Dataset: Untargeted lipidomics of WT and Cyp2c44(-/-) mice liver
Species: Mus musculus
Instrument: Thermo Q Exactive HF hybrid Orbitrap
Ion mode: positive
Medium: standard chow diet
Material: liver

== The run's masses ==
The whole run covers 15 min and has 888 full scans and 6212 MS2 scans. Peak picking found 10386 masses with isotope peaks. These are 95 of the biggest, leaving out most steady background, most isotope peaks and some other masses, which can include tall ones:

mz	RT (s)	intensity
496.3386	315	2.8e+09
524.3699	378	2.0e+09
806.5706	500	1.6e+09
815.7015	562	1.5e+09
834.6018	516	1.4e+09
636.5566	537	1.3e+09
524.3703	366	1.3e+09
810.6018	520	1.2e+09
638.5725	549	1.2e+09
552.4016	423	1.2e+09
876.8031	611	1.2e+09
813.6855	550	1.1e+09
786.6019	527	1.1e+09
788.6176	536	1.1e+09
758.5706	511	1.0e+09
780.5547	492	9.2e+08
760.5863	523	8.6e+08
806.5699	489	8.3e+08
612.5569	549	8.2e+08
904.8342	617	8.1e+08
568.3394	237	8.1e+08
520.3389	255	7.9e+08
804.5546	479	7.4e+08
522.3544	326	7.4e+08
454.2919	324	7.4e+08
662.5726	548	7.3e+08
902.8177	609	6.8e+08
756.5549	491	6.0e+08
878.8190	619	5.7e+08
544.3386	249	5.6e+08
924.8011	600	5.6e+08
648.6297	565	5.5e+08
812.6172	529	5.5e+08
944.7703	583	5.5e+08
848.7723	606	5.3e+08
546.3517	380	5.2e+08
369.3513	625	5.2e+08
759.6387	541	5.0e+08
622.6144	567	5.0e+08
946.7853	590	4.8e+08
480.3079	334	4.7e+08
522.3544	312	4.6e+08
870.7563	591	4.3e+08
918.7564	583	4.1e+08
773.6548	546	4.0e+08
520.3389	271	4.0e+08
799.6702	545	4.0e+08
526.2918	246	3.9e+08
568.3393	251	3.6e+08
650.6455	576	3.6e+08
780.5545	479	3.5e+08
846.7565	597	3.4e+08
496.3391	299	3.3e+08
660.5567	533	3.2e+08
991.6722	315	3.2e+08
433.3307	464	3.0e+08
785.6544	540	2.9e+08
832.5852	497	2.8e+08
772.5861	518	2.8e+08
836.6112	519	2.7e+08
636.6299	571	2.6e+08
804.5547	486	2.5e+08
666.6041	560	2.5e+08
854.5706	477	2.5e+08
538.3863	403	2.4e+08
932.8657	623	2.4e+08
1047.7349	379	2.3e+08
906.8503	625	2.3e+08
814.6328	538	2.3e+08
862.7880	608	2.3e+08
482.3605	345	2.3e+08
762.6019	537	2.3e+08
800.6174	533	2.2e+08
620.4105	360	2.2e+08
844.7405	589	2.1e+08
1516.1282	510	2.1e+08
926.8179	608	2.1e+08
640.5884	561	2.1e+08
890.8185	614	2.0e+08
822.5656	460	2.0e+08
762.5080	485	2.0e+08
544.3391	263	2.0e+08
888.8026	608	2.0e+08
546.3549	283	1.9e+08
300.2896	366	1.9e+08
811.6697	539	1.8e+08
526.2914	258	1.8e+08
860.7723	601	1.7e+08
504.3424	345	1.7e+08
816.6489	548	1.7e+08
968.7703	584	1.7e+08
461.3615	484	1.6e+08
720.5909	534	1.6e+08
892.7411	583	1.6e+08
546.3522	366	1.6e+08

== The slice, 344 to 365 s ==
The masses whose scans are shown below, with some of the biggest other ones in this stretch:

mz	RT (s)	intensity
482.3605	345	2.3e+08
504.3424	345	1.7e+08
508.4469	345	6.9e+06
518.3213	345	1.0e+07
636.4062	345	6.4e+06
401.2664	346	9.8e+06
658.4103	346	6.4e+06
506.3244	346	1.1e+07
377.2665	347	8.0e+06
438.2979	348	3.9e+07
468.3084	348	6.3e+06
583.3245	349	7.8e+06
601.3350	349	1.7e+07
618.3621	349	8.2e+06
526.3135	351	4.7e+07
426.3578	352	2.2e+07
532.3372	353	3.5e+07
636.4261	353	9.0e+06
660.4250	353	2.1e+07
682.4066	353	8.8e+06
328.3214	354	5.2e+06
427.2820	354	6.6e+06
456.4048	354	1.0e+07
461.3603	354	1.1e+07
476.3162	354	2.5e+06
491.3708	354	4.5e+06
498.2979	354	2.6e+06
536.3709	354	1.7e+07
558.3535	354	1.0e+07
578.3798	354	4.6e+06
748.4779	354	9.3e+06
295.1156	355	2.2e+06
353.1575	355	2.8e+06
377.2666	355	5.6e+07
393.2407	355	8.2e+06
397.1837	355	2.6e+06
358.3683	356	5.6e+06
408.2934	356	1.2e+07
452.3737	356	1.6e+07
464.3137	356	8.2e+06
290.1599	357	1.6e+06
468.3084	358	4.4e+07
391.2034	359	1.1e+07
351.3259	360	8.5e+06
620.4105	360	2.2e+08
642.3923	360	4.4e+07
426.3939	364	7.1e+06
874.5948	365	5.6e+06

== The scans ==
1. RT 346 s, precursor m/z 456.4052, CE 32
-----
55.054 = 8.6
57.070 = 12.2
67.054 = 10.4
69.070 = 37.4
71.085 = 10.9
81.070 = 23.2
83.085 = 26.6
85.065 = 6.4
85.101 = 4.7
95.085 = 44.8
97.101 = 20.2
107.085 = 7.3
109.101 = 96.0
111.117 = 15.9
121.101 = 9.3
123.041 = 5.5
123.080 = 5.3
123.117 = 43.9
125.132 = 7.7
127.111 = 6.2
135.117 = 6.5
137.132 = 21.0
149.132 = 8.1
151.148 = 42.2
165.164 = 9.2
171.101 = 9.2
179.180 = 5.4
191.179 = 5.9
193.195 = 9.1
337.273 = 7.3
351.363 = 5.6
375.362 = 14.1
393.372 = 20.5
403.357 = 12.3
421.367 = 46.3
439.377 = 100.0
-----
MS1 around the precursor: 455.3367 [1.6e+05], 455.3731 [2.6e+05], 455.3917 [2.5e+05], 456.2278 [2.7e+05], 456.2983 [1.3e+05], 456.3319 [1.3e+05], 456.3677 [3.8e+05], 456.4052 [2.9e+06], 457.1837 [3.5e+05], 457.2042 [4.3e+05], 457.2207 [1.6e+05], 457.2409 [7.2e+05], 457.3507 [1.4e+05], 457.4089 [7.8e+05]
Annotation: The ion is C27H54NO4+.
Peaks:
439.377: C27H51O4+ (NH3 lost)
421.367: C27H49O3+ (H2O + NH3 lost)
403.357: C27H47O2+ (2 H2O + NH3 lost)
393.372: C26H49O2+ (CH5NO2 lost)
375.362: C26H47O+
351.363: C24H47O+
193.195: C14H25+
191.179: C14H23+
179.180: C13H23+
171.101: C9H15O3+
165.164: C12H21+
151.148: C11H19+
149.132: C11H17+
137.132: C10H17+
135.117: C10H15+
127.111: C8H15O+
125.132: C9H17+
111.117: C8H15+
109.101: C8H13+
107.085: C8H11+
97.101: C7H13+
95.085: C7H11+
85.101: C6H13+
85.065: C5H9O+
83.085: C6H11+
81.070: C6H9+
71.085: C5H11+
69.070: C5H9+
67.054: C5H7+
57.070: C4H9+
55.054: C4H7+

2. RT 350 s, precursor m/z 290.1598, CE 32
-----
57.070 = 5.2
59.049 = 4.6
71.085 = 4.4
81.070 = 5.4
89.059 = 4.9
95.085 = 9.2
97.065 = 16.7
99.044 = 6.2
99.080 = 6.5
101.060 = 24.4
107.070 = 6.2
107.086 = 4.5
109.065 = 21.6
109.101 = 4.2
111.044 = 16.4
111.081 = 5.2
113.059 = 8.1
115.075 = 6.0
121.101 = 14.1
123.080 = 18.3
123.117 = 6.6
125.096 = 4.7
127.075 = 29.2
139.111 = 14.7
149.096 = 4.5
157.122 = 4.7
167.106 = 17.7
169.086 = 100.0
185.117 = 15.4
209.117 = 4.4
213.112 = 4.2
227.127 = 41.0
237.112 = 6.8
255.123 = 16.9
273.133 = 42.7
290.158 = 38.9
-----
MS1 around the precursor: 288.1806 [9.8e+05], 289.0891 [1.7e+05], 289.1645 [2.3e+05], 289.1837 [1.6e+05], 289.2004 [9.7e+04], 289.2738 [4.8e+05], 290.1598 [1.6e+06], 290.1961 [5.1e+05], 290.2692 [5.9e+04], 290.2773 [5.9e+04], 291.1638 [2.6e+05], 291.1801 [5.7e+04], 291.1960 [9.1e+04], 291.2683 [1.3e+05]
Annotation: The ion is C13H24NO6+.
Peaks:
290.158: precursor
273.133: C13H21O6+ (NH3 lost)
255.123: C13H19O5+ (H2O + NH3 lost)
237.112: C13H17O4+ (2 H2O + NH3 lost)
227.127: C12H19O4+ (CH5NO2 lost)
213.112: C11H17O4+ (C2H7NO2 lost)
209.117: C12H17O3+
185.117: C10H17O3+
169.086: C9H13O3+
167.106: C10H15O2+
157.122: C9H17O2+
149.096: C10H13O+
139.111: C9H15O+
127.075: C7H11O2+
125.096: C8H13O+
115.075: C6H11O2+
113.059: C6H9O2+
111.081: C7H11O+
111.044: C6H7O2+
109.101: C8H13+
109.065: C7H9O+
107.086: C8H11+
107.070: C4H11O3+
101.060: C5H9O2+
99.080: C6H11O+
99.044: C5H7O2+
97.065: C6H9O+
95.085: C7H11+
89.059: C4H9O2+
81.070: C6H9+
71.085: C5H11+
59.049: C3H7O+
57.070: C4H9+

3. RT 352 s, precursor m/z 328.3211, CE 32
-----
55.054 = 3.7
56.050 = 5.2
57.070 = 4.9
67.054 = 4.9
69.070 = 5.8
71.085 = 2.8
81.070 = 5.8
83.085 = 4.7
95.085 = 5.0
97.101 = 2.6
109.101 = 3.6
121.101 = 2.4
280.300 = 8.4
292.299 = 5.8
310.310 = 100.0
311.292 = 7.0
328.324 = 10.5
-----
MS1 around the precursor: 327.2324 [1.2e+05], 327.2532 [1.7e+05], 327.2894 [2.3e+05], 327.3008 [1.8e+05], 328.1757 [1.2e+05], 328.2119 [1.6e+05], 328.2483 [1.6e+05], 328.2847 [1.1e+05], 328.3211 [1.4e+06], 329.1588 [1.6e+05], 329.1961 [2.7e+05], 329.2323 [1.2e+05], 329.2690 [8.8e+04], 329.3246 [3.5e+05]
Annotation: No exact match. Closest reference: SPB 17:1;O2 ([M+H]+ 286.2741), shifted by +42.0470 (+C3H6). Ion C20H42NO2+, neutral C20H41NO2. The scaffold is a hypothesis.
Peaks:
328.324: precursor
310.310: C20H40NO+ (H2O lost)
292.299: C20H38N+ (2 H2O lost)
280.300: C19H38N+ (CH4O2 lost)
109.101: C8H13+
97.101: C7H13+
95.085: C7H11+
83.085: C6H11+
81.070: C6H9+
71.085: C5H11+
69.070: C5H9+
67.054: C5H7+
57.070: C4H9+
56.050: C3H6N+
55.054: C4H7+

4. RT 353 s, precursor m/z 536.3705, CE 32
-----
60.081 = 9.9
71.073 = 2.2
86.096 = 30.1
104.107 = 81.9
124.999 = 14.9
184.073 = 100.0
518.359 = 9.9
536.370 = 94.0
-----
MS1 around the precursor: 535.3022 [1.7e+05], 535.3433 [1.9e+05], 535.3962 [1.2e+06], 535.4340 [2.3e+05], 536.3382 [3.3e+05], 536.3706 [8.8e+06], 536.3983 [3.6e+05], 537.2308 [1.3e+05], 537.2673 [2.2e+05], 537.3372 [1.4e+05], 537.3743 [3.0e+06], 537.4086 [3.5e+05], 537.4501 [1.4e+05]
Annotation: Lipid: LPC 19:1 (C27H54NO7P, [M+H]+).
Peaks:
536.370: precursor
518.359: C27H53NO6P+ (H2O lost)
184.073: C5H15NO4P+
124.999: C2H6O4P+
104.107: C5H14NO+
86.096: C5H12N+
60.081: C3H10N+

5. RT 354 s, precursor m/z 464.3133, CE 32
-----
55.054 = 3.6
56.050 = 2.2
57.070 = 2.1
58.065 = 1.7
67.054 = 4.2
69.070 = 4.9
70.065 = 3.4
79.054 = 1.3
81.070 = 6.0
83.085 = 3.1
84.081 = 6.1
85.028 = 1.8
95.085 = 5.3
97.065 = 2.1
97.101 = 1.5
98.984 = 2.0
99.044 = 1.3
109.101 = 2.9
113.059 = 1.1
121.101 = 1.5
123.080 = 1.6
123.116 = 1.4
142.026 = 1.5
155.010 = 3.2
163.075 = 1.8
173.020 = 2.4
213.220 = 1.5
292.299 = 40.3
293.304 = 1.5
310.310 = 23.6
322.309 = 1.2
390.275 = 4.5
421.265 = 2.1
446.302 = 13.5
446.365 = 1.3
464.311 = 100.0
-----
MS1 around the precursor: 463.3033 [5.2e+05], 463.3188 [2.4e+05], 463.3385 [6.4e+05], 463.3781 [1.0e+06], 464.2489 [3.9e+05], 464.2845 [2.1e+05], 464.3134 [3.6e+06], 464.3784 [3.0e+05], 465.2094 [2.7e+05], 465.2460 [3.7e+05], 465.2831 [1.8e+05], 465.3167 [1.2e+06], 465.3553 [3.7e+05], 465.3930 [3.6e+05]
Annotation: Likely formula C23H46NO6P ([M+H]+, ion C23H47NO6P+). Likely class: Glycerophospholipids.
Possible structures for C23H46NO6P [M+H]+ (probability):
CCCCCC=CCC=CCCCCCCCCNCCOP(=O)(O)OCC(O)CO (in silico): 0.13
other: 0.87
Peaks:
464.311: precursor
446.302: C23H45NO5P+ (H2O lost)
390.275: C20H41NO4P+ (C3H6O2 lost)
310.310: C20H40NO+
292.299: C20H38N+
173.020: C3H10O6P+
163.075: C10H11O2+
155.010: C3H8O5P+
109.101: C8H13+
98.984: H4O4P+
97.065: C6H9O+
95.085: C7H11+
85.028: C4H5O2+
84.081: C5H10N+
83.085: C6H11+
81.070: C6H9+
70.065: C4H8N+
69.070: C5H9+
67.054: C5H7+
58.065: C3H8N+
57.070: C4H9+
56.050: C3H6N+
55.054: C4H7+

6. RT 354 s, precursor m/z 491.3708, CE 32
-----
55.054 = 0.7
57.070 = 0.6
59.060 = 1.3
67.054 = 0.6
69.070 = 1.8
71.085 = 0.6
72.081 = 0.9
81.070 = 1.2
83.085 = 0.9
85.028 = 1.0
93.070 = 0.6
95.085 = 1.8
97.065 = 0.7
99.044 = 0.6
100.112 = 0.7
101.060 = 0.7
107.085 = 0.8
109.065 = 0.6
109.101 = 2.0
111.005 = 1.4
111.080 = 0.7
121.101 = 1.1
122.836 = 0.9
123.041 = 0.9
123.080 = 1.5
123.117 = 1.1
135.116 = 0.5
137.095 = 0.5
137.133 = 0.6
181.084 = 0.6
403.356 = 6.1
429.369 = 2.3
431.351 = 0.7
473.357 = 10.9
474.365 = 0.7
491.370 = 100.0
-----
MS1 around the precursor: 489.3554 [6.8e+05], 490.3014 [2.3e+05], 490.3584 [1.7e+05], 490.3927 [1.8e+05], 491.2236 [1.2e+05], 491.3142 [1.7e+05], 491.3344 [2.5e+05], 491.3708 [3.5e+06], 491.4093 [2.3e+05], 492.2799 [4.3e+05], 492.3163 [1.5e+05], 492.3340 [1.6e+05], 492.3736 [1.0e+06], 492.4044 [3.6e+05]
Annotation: Likely formula C28H52O5 ([M+Na]+, ion C28H52NaO5+). This ion alone may not settle the call.
Peaks:
491.370: precursor
473.357: C28H50NaO4+ (H2O lost)
429.369: C27H50NaO2+ (CH2O3 lost)
181.084: C8H14NaO3+
137.133: C10H17+
137.095: C9H13O+
135.116: C10H15+
123.041: C5H8NaO2+
111.080: C7H11O+
111.005: C3H4NaO3+
109.101: C8H13+
109.065: C7H9O+
107.085: C8H11+
101.060: C5H9O2+
99.044: C5H7O2+
97.065: C6H9O+
95.085: C7H11+
93.070: C7H9+
85.028: C4H5O2+
83.085: C6H11+
81.070: C6H9+
71.085: C5H11+
69.070: C5H9+
67.054: C5H7+
57.070: C4H9+
55.054: C4H7+

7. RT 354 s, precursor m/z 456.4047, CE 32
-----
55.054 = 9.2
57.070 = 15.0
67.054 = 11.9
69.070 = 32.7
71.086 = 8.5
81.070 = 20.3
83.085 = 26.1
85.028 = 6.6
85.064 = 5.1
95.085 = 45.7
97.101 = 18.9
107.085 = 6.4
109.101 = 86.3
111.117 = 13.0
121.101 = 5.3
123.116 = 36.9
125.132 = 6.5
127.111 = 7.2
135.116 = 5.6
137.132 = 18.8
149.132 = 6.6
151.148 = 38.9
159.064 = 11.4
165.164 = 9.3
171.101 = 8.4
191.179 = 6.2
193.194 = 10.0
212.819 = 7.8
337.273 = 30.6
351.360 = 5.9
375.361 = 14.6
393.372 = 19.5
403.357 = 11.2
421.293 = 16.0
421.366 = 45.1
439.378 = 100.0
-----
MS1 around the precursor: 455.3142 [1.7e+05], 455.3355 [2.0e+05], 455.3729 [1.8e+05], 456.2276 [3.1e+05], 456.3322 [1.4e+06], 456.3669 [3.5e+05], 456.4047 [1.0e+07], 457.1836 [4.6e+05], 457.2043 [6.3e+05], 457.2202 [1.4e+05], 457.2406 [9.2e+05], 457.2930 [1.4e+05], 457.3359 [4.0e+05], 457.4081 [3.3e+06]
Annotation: The ion is C27H54NO4+.
Peaks:
439.378: C27H51O4+ (NH3 lost)
421.366: C27H49O3+ (H2O + NH3 lost)
403.357: C27H47O2+ (2 H2O + NH3 lost)
393.372: C26H49O2+ (CH5NO2 lost)
375.361: C26H47O+
351.360: C24H47O+
193.194: C14H25+
191.179: C14H23+
171.101: C9H15O3+
165.164: C12H21+
159.064: C7H11O4+
151.148: C11H19+
149.132: C11H17+
137.132: C10H17+
135.116: C10H15+
127.111: C8H15O+
125.132: C9H17+
111.117: C8H15+
109.101: C8H13+
107.085: C8H11+
97.101: C7H13+
95.085: C7H11+
85.064: C5H9O+
85.028: C4H5O2+
83.085: C6H11+
81.070: C6H9+
71.086: C5H11+
69.070: C5H9+
67.054: C5H7+
57.070: C4H9+
55.054: C4H7+

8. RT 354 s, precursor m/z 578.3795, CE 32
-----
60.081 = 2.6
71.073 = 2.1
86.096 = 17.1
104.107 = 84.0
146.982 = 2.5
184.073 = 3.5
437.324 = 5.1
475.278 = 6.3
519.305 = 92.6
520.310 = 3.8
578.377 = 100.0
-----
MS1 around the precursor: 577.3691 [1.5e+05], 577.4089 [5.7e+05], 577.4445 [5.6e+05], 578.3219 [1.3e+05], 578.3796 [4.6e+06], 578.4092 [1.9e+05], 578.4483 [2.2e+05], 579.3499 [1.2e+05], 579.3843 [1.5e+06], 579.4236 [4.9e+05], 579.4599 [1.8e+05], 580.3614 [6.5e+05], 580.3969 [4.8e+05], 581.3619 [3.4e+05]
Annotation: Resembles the [M+Na]+ spectrum of LPC O-18:0 (m/z 532.3737); the precursor differs by +CH2O2. So [M+Na]+ of C27H58NO8P. The link is tentative.
Peaks:
578.377: precursor
519.305: C24H49NaO8P+ (C3H9N lost)
146.982: C2H5NaO4P+
104.107: C5H14NO+
86.096: C5H12N+
60.081: C3H10N+

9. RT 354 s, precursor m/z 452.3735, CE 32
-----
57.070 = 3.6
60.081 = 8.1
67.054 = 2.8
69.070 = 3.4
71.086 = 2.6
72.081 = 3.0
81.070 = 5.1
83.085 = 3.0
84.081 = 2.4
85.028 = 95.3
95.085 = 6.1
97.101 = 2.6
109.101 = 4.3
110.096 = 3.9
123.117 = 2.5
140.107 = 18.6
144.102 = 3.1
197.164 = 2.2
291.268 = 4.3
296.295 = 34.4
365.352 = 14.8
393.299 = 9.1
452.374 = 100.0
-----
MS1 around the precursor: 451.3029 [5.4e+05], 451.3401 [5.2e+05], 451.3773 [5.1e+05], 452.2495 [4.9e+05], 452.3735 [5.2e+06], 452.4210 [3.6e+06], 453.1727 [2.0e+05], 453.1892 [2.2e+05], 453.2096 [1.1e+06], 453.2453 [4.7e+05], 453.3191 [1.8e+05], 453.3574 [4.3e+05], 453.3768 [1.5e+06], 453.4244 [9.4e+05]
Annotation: Lipid: CAR 20:2 (C27H49NO4, [M+H]+).
Peaks:
452.374: precursor
393.299: C24H41O4+ (C3H9N lost)
296.295: C19H38NO+
291.268: C20H35O+
140.107: C8H14NO+
110.096: C7H12N+
109.101: C8H13+
95.085: C7H11+
85.028: C4H5O2+
81.070: C6H9+
60.081: C3H10N+

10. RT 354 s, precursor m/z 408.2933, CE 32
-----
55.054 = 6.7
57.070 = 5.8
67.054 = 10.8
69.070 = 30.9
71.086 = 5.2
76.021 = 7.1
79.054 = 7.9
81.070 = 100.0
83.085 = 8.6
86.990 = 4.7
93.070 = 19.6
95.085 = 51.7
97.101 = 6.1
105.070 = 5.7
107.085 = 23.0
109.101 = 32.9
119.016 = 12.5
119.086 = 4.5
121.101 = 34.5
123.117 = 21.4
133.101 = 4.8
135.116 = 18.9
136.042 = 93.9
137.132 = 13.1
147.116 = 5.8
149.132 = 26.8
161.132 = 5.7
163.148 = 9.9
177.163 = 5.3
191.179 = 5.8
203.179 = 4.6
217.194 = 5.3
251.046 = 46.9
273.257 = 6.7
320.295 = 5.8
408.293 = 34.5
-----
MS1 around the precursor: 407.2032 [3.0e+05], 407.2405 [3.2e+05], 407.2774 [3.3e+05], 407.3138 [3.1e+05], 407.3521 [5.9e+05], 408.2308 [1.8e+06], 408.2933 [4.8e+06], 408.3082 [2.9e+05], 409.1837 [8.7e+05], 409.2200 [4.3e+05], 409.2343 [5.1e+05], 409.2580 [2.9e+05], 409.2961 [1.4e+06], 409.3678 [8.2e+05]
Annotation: Likely formula C24H41NO2S ([M+H]+, ion C24H42NO2S+). Likely class: Prenol lipids.
Possible structures for C24H41NO2S [M+H]+ (probability):
COC(=O)C(N)CSCC=C(C)CCC=C(C)CCC=C(C)CCC=C(C)C: 0.37
COC(=O)C(CS)NCC=C(C)CCC=C(C)CCC=C(C)CCC=C(C)C: 0.04
COC(=O)C(N)CSC(C=C(C)CCC=C(C)C)CC=C(C)CCC=C(C)C: 0.03
other: 0.56
Peaks:
408.293: precursor
320.295: C21H38NO+ (C3H4OS lost)
273.257: C20H33+
217.194: C16H25+
203.179: C15H23+
191.179: C14H23+
177.163: C13H21+
163.148: C12H19+
161.132: C12H17+
149.132: C11H17+
147.116: C11H15+
137.132: C10H17+
136.042: C4H10NO2S+
135.116: C10H15+
133.101: C10H13+
119.086: C9H11+
119.016: C4H7O2S+
109.101: C8H13+
107.085: C8H11+
105.070: C8H9+
97.101: C7H13+
95.085: C7H11+
93.070: C7H9+
86.990: C3H3OS+
83.085: C6H11+
81.070: C6H9+
79.054: C6H7+
76.021: C2H6NS+
71.086: C5H11+
69.070: C5H9+
67.054: C5H7+
57.070: C4H9+
55.054: C4H7+

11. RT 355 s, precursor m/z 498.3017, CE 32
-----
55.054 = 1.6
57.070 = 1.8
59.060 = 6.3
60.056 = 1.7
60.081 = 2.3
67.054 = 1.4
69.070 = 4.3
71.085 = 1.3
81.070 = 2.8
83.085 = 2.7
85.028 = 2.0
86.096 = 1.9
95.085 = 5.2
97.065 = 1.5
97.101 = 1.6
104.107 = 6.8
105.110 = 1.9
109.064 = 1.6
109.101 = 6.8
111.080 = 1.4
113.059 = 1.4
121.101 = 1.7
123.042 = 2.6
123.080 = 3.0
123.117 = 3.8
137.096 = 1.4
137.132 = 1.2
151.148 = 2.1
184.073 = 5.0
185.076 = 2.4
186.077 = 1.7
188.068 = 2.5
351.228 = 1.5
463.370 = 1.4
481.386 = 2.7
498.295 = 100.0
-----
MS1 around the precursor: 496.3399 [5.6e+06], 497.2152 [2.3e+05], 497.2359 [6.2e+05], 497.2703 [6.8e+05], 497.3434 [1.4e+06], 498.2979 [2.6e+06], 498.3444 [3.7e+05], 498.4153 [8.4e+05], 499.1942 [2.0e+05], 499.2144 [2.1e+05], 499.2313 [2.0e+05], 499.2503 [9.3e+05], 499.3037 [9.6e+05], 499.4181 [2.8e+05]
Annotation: Low-mass fragments fit 151.148 C11H19+, 137.132 C10H17+, 109.101 C8H13+, 104.107 C5H14NO+, 97.101 C7H13+, 95.085 C7H11+, 86.096 C5H12N+, 85.028 C4H5O2+, 83.085 C6H11+, 81.070 C6H9+, 71.085 C5H11+, 69.070 C5H9+, 67.054 C5H7+, 60.081 C3H10N+, 59.060 C2H7N2+, 57.070 C4H9+, 55.054 C4H7+. Commonly read as 104.107 (choline), 85.028 (the acylcarnitine marker), though other structures fit.

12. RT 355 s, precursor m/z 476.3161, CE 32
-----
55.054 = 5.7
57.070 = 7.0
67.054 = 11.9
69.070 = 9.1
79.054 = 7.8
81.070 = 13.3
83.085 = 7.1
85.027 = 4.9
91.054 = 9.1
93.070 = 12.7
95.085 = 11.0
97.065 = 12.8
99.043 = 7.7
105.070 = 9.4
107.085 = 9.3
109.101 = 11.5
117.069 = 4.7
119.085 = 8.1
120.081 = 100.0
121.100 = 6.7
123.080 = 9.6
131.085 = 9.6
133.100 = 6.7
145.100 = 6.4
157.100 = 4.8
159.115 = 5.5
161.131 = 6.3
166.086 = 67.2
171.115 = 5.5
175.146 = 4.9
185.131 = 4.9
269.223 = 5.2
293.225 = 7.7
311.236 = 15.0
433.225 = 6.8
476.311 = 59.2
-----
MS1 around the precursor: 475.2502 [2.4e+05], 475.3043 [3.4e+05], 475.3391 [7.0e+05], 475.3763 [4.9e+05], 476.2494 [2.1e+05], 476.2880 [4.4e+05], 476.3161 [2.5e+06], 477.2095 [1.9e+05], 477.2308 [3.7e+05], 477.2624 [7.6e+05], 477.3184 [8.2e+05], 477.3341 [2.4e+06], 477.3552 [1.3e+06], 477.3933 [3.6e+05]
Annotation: C31H41NO3, [M+H]+: FA 22:6 amide of phenylalanine or an isomer (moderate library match). Class: N-acyl amide.
Peaks:
476.311: precursor
166.086: C9H12NO2+
145.100: C11H13+
131.085: C10H11+
120.081: C8H10N+
119.085: C9H11+
117.069: C9H9+
107.085: C8H11+
105.070: C8H9+
95.085: C7H11+
93.070: C7H9+
91.054: C7H7+
81.070: C6H9+
79.054: C6H7+
69.070: C5H9+
67.054: C5H7+
55.054: C4H7+

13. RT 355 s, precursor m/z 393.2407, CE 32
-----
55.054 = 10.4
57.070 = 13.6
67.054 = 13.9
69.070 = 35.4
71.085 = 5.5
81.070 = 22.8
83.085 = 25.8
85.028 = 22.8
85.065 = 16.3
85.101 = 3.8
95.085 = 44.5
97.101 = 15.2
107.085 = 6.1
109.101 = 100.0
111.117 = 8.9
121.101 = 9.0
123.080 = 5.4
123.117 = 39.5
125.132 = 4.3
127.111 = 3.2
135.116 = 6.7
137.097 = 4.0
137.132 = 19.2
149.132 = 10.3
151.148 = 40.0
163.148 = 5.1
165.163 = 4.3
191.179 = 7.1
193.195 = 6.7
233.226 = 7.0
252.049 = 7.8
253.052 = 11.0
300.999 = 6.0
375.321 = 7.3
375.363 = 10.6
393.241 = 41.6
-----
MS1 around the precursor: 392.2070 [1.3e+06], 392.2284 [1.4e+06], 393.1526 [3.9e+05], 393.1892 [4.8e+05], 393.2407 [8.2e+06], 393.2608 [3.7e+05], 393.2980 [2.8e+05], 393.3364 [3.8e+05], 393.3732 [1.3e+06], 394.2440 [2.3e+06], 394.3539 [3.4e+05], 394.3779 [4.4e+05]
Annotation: Likely the lipid MG 18:2 (C21H38O4, [M+K]+). This ion alone may not settle the call.
Peaks:
393.241: precursor
233.226: C17H29+
193.195: C14H25+
191.179: C14H23+
165.163: C12H21+
163.148: C12H19+
151.148: C11H19+
149.132: C11H17+
137.132: C10H17+
137.097: C9H13O+
135.116: C10H15+
125.132: C9H17+
111.117: C8H15+
109.101: C8H13+
107.085: C8H11+
97.101: C7H13+
95.085: C7H11+
85.065: C5H9O+
85.028: C4H5O2+
83.085: C6H11+
81.070: C6H9+
71.085: C5H11+
69.070: C5H9+
67.054: C5H7+
57.070: C4H9+
55.054: C4H7+

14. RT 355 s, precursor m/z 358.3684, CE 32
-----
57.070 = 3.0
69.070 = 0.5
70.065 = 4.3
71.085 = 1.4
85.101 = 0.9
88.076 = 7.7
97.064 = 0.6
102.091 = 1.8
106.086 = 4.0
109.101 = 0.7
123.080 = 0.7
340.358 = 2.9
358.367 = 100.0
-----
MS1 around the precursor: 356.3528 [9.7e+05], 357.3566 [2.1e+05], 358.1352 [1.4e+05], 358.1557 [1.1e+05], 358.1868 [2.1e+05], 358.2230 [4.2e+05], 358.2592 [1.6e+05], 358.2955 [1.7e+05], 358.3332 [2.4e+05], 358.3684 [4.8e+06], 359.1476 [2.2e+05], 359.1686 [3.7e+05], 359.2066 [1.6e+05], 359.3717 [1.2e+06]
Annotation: The ion is C22H48NO2+.
Peaks:
358.367: precursor
340.358: C22H46NO+ (H2O lost)
109.101: C8H13+
97.064: C6H9O+
85.101: C6H13+
71.085: C5H11+
69.070: C5H9+
57.070: C4H9+

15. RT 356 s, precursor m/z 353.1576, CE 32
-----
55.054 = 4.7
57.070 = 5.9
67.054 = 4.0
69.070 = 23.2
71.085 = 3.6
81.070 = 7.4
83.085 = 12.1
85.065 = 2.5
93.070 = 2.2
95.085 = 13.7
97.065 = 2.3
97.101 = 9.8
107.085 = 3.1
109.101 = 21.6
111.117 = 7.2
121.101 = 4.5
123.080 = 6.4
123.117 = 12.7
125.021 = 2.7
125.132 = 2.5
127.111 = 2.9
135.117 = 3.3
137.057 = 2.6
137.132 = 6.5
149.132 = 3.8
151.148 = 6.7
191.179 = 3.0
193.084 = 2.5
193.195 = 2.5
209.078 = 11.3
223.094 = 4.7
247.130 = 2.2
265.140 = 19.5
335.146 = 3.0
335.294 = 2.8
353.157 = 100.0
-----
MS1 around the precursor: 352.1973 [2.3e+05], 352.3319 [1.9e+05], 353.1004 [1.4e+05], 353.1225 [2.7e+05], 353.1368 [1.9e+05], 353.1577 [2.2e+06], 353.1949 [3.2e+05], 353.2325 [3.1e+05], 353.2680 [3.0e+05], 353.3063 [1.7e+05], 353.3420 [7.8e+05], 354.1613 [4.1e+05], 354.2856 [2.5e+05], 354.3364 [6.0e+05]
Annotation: Likely formula C16H26O7 ([M+Na]+, ion C16H26NaO7+). The spectrum may be mixed.
Peaks:
353.157: precursor
335.146: C16H24NaO6+ (H2O lost)
265.140: C13H22NaO4+ (C3H4O3 lost)
247.130: C13H20NaO3+
223.094: C10H16NaO4+
209.078: C9H14NaO4+
193.084: C9H14NaO3+
191.179: C14H23+
151.148: C11H19+
149.132: C11H17+
137.132: C10H17+
137.057: C6H10NaO2+
135.117: C10H15+
127.111: C8H15O+
125.132: C9H17+
125.021: C4H6NaO3+
111.117: C8H15+
109.101: C8H13+
107.085: C8H11+
97.101: C7H13+
97.065: C6H9O+
95.085: C7H11+
93.070: C7H9+
85.065: C5H9O+
83.085: C6H11+
81.070: C6H9+
71.085: C5H11+
69.070: C5H9+
67.054: C5H7+
57.070: C4H9+
55.054: C4H7+

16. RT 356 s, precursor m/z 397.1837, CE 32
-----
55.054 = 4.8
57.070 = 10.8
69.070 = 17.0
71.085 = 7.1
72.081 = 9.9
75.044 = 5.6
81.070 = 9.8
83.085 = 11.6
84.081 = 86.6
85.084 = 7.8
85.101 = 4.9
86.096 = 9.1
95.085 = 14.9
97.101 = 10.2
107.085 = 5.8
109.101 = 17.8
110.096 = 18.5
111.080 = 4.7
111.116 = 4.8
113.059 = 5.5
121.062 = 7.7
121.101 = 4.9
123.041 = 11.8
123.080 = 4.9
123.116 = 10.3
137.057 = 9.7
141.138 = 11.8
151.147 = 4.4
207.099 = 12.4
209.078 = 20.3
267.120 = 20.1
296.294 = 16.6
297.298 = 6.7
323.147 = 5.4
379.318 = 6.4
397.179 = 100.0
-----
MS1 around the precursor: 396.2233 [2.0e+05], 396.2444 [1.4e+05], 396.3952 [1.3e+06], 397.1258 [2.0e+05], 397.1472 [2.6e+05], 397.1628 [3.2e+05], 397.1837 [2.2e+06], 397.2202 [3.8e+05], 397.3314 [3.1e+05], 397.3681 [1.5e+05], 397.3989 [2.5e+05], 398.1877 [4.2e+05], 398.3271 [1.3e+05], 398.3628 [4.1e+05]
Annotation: Tentative formulas, best first: C16H25N6O6+ 0.14. Low-mass fragments fit 151.147 C11H19+, 141.138 C8H17N2+, 111.116 C8H15+, 110.096 C7H12N+, 109.101 C8H13+, 107.085 C8H11+, 97.101 C7H13+, 95.085 C7H11+, 86.096 C5H12N+, 85.101 C6H13+, 84.081 C5H10N+, 83.085 C6H11+, 81.070 C6H9+, 75.044 C3H7O2+, 72.081 C4H10N+, 71.085 C5H11+, 69.070 C5H9+, 57.070 C4H9+, 55.054 C4H7+. Commonly read as 84.081 (lysine or pipecolate immonium), though other structures fit. The spectrum may be mixed.

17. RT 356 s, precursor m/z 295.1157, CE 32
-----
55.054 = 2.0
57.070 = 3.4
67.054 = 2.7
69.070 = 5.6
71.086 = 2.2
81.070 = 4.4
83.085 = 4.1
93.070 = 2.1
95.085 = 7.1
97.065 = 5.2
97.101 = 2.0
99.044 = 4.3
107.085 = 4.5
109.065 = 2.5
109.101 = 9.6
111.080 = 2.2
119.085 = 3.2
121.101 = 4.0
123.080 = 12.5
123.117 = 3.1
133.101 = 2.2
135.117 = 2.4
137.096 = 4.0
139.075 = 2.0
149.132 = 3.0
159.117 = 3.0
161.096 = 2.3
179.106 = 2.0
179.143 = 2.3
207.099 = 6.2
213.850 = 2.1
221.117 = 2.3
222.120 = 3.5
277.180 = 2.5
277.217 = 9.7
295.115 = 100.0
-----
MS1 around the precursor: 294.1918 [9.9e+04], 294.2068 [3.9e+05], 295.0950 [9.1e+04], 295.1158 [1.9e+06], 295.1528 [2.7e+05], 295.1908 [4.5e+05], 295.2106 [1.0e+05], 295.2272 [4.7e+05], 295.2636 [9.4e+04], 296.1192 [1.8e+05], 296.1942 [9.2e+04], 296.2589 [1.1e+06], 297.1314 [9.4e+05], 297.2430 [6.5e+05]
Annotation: Likely formula C13H20O6 ([M+Na]+, ion C13H20NaO6+).
Peaks:
295.115: precursor
221.117: C13H17O3+
207.099: C10H16NaO3+ (C3H4O3 lost)
179.106: C11H15O2+
161.096: C11H13O+
159.117: C12H15+
149.132: C11H17+
139.075: C8H11O2+
137.096: C9H13O+
135.117: C10H15+
133.101: C10H13+
119.085: C9H11+
111.080: C7H11O+
109.101: C8H13+
109.065: C7H9O+
107.085: C8H11+
99.044: C5H7O2+
97.101: C7H13+
97.065: C6H9O+
95.085: C7H11+
93.070: C7H9+
83.085: C6H11+
81.070: C6H9+
71.086: C5H11+
69.070: C5H9+
67.054: C5H7+
57.070: C4H9+
55.054: C4H7+

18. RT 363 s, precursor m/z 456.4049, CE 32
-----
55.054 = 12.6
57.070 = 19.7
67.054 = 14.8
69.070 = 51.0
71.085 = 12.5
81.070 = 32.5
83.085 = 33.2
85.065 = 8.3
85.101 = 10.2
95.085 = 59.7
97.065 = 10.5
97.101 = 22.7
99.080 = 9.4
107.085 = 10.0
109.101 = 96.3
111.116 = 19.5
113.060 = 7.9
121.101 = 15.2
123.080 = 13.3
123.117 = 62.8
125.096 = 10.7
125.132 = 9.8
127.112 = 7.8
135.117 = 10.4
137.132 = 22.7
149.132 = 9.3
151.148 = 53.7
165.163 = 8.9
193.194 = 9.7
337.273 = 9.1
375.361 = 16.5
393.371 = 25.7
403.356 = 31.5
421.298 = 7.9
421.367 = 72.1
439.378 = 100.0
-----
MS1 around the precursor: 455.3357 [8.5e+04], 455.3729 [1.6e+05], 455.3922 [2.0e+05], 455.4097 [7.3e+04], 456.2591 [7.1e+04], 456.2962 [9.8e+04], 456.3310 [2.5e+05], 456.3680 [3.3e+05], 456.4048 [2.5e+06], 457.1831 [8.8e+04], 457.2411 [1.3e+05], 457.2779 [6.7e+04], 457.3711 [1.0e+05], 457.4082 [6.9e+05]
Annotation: The ion is C27H54NO4+.
Peaks:
439.378: C27H51O4+ (NH3 lost)
421.367: C27H49O3+ (H2O + NH3 lost)
403.356: C27H47O2+ (2 H2O + NH3 lost)
393.371: C26H49O2+ (CH5NO2 lost)
375.361: C26H47O+
193.194: C14H25+
165.163: C12H21+
151.148: C11H19+
149.132: C11H17+
137.132: C10H17+
135.117: C10H15+
127.112: C8H15O+
125.132: C9H17+
125.096: C8H13O+
113.060: C6H9O2+
111.116: C8H15+
109.101: C8H13+
107.085: C8H11+
99.080: C6H11O+
97.101: C7H13+
97.065: C6H9O+
95.085: C7H11+
85.101: C6H13+
85.065: C5H9O+
83.085: C6H11+
81.070: C6H9+
71.085: C5H11+
69.070: C5H9+
67.054: C5H7+
57.070: C4H9+
55.054: C4H7+

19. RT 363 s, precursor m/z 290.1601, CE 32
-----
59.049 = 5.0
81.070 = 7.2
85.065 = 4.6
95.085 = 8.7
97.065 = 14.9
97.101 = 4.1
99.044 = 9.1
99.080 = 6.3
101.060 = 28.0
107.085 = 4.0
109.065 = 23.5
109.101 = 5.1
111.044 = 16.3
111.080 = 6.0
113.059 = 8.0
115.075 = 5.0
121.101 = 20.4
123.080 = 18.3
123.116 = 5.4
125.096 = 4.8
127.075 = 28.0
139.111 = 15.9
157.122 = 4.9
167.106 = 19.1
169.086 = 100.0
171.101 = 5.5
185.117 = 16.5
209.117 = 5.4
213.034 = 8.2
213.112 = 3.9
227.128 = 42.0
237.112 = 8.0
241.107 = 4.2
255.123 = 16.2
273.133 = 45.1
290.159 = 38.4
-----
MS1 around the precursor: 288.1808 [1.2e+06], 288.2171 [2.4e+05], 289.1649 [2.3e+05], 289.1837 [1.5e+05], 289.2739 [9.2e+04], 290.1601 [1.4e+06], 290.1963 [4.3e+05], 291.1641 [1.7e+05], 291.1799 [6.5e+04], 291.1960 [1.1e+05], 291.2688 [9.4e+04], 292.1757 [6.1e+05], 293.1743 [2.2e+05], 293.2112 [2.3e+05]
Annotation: The ion is C13H24NO6+.
Peaks:
290.159: precursor
273.133: C13H21O6+ (NH3 lost)
255.123: C13H19O5+ (H2O + NH3 lost)
241.107: C12H17O5+
237.112: C13H17O4+ (2 H2O + NH3 lost)
227.128: C12H19O4+ (CH5NO2 lost)
209.117: C12H17O3+
185.117: C10H17O3+
171.101: C9H15O3+
169.086: C9H13O3+
167.106: C10H15O2+
157.122: C9H17O2+
139.111: C9H15O+
127.075: C7H11O2+
125.096: C8H13O+
115.075: C6H11O2+
113.059: C6H9O2+
111.080: C7H11O+
111.044: C6H7O2+
109.101: C8H13+
109.065: C7H9O+
101.060: C5H9O2+
99.080: C6H11O+
99.044: C5H7O2+
97.101: C7H13+
97.065: C6H9O+
95.085: C7H11+
85.065: C5H9O+
81.070: C6H9+
59.049: C3H7O+

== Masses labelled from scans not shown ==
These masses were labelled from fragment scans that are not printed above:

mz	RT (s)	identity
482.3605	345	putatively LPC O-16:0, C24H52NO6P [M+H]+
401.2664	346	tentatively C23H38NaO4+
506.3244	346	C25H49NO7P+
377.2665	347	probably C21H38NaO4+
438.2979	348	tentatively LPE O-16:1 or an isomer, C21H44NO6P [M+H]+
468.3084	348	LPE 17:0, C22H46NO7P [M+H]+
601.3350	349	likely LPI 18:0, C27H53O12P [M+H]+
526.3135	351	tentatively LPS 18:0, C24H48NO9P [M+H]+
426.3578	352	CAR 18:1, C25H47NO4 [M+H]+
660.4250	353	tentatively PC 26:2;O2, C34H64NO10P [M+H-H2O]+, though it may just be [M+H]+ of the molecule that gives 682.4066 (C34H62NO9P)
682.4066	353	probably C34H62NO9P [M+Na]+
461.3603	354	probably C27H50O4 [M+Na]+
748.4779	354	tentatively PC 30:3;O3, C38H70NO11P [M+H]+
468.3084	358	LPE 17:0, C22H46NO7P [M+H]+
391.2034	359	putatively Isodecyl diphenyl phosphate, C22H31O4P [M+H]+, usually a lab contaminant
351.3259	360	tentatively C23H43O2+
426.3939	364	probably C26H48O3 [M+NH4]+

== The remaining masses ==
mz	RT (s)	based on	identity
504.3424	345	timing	probably [M+Na]+ of the molecule that gives 482.3605 (putatively LPC O-16:0)
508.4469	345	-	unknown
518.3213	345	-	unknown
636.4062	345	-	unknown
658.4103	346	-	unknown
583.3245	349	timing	probably [M+H-H2O]+ of the molecule that gives 601.3350 (likely LPI 18:0)
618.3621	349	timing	probably [M+NH4]+ of the molecule that gives 601.3350 (likely LPI 18:0)
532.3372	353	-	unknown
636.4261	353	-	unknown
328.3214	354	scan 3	probably C20H41NO2 [M+H]+
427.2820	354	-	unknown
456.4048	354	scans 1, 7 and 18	C27H54NO4+
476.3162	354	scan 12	tentatively FA 22:6 amide of phenylalanine or an isomer, C31H41NO3 [M+H]+
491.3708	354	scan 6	probably C28H52O5 [M+Na]+
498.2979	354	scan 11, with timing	probably [M+Na]+ of the molecule that gives 476.3162 (tentatively FA 22:6 amide of phenylalanine or an isomer)
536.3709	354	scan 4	LPC 19:1, C27H54NO7P [M+H]+
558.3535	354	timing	probably [M+Na]+ of the molecule that gives 536.3709 (LPC 19:1)
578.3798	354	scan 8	probably C27H58NO8P [M+Na]+
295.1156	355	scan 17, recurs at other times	probably C13H20O6 [M+Na]+ (perhaps background, or a peak's tail)
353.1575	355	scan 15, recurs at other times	probably C16H26O7 [M+Na]+ (the spectrum may be mixed) (perhaps background, or a peak's tail)
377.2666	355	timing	probably [M+Na]+ of the molecule that gives 393.2407 (likely MG 18:2)
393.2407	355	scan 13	likely MG 18:2, C21H38O4 [M+K]+
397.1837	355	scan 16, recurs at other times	unknown (perhaps background, or a peak's tail)
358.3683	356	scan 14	C22H48NO2+
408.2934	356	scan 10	probably C24H41NO2S [M+H]+
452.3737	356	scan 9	CAR 20:2, C27H49NO4 [M+H]+
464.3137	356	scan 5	probably C23H46NO6P [M+H]+
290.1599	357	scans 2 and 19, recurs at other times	C13H24NO6+ (perhaps background, or a peak's tail)
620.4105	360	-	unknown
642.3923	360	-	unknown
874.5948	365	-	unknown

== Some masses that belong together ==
- At 345 s, 2 masses probably come from one molecule, putatively LPC O-16:0 (C24H52NO6P): 482.3605 [M+H]+ and 504.3424 [M+Na]+.
- At 349 s, 3 masses probably come from one molecule, likely LPI 18:0 (C27H53O12P): 601.3350 [M+H]+, 618.3621 [M+NH4]+ and 583.3245 [M+H-H2O]+.
- At 354 s, 2 masses probably come from one molecule, LPC 19:1 (C27H54NO7P): 536.3709 [M+H]+ and 558.3535 [M+Na]+.
- At 354 s, 2 masses probably come from one molecule, tentatively FA 22:6 amide of phenylalanine or an isomer (C31H41NO3): 476.3162 [M+H]+ and 498.2979 [M+Na]+.
- At 355 s, 2 masses probably come from one molecule, likely MG 18:2 (C21H38O4): 393.2407 [M+K]+ and 377.2666 [M+Na]+.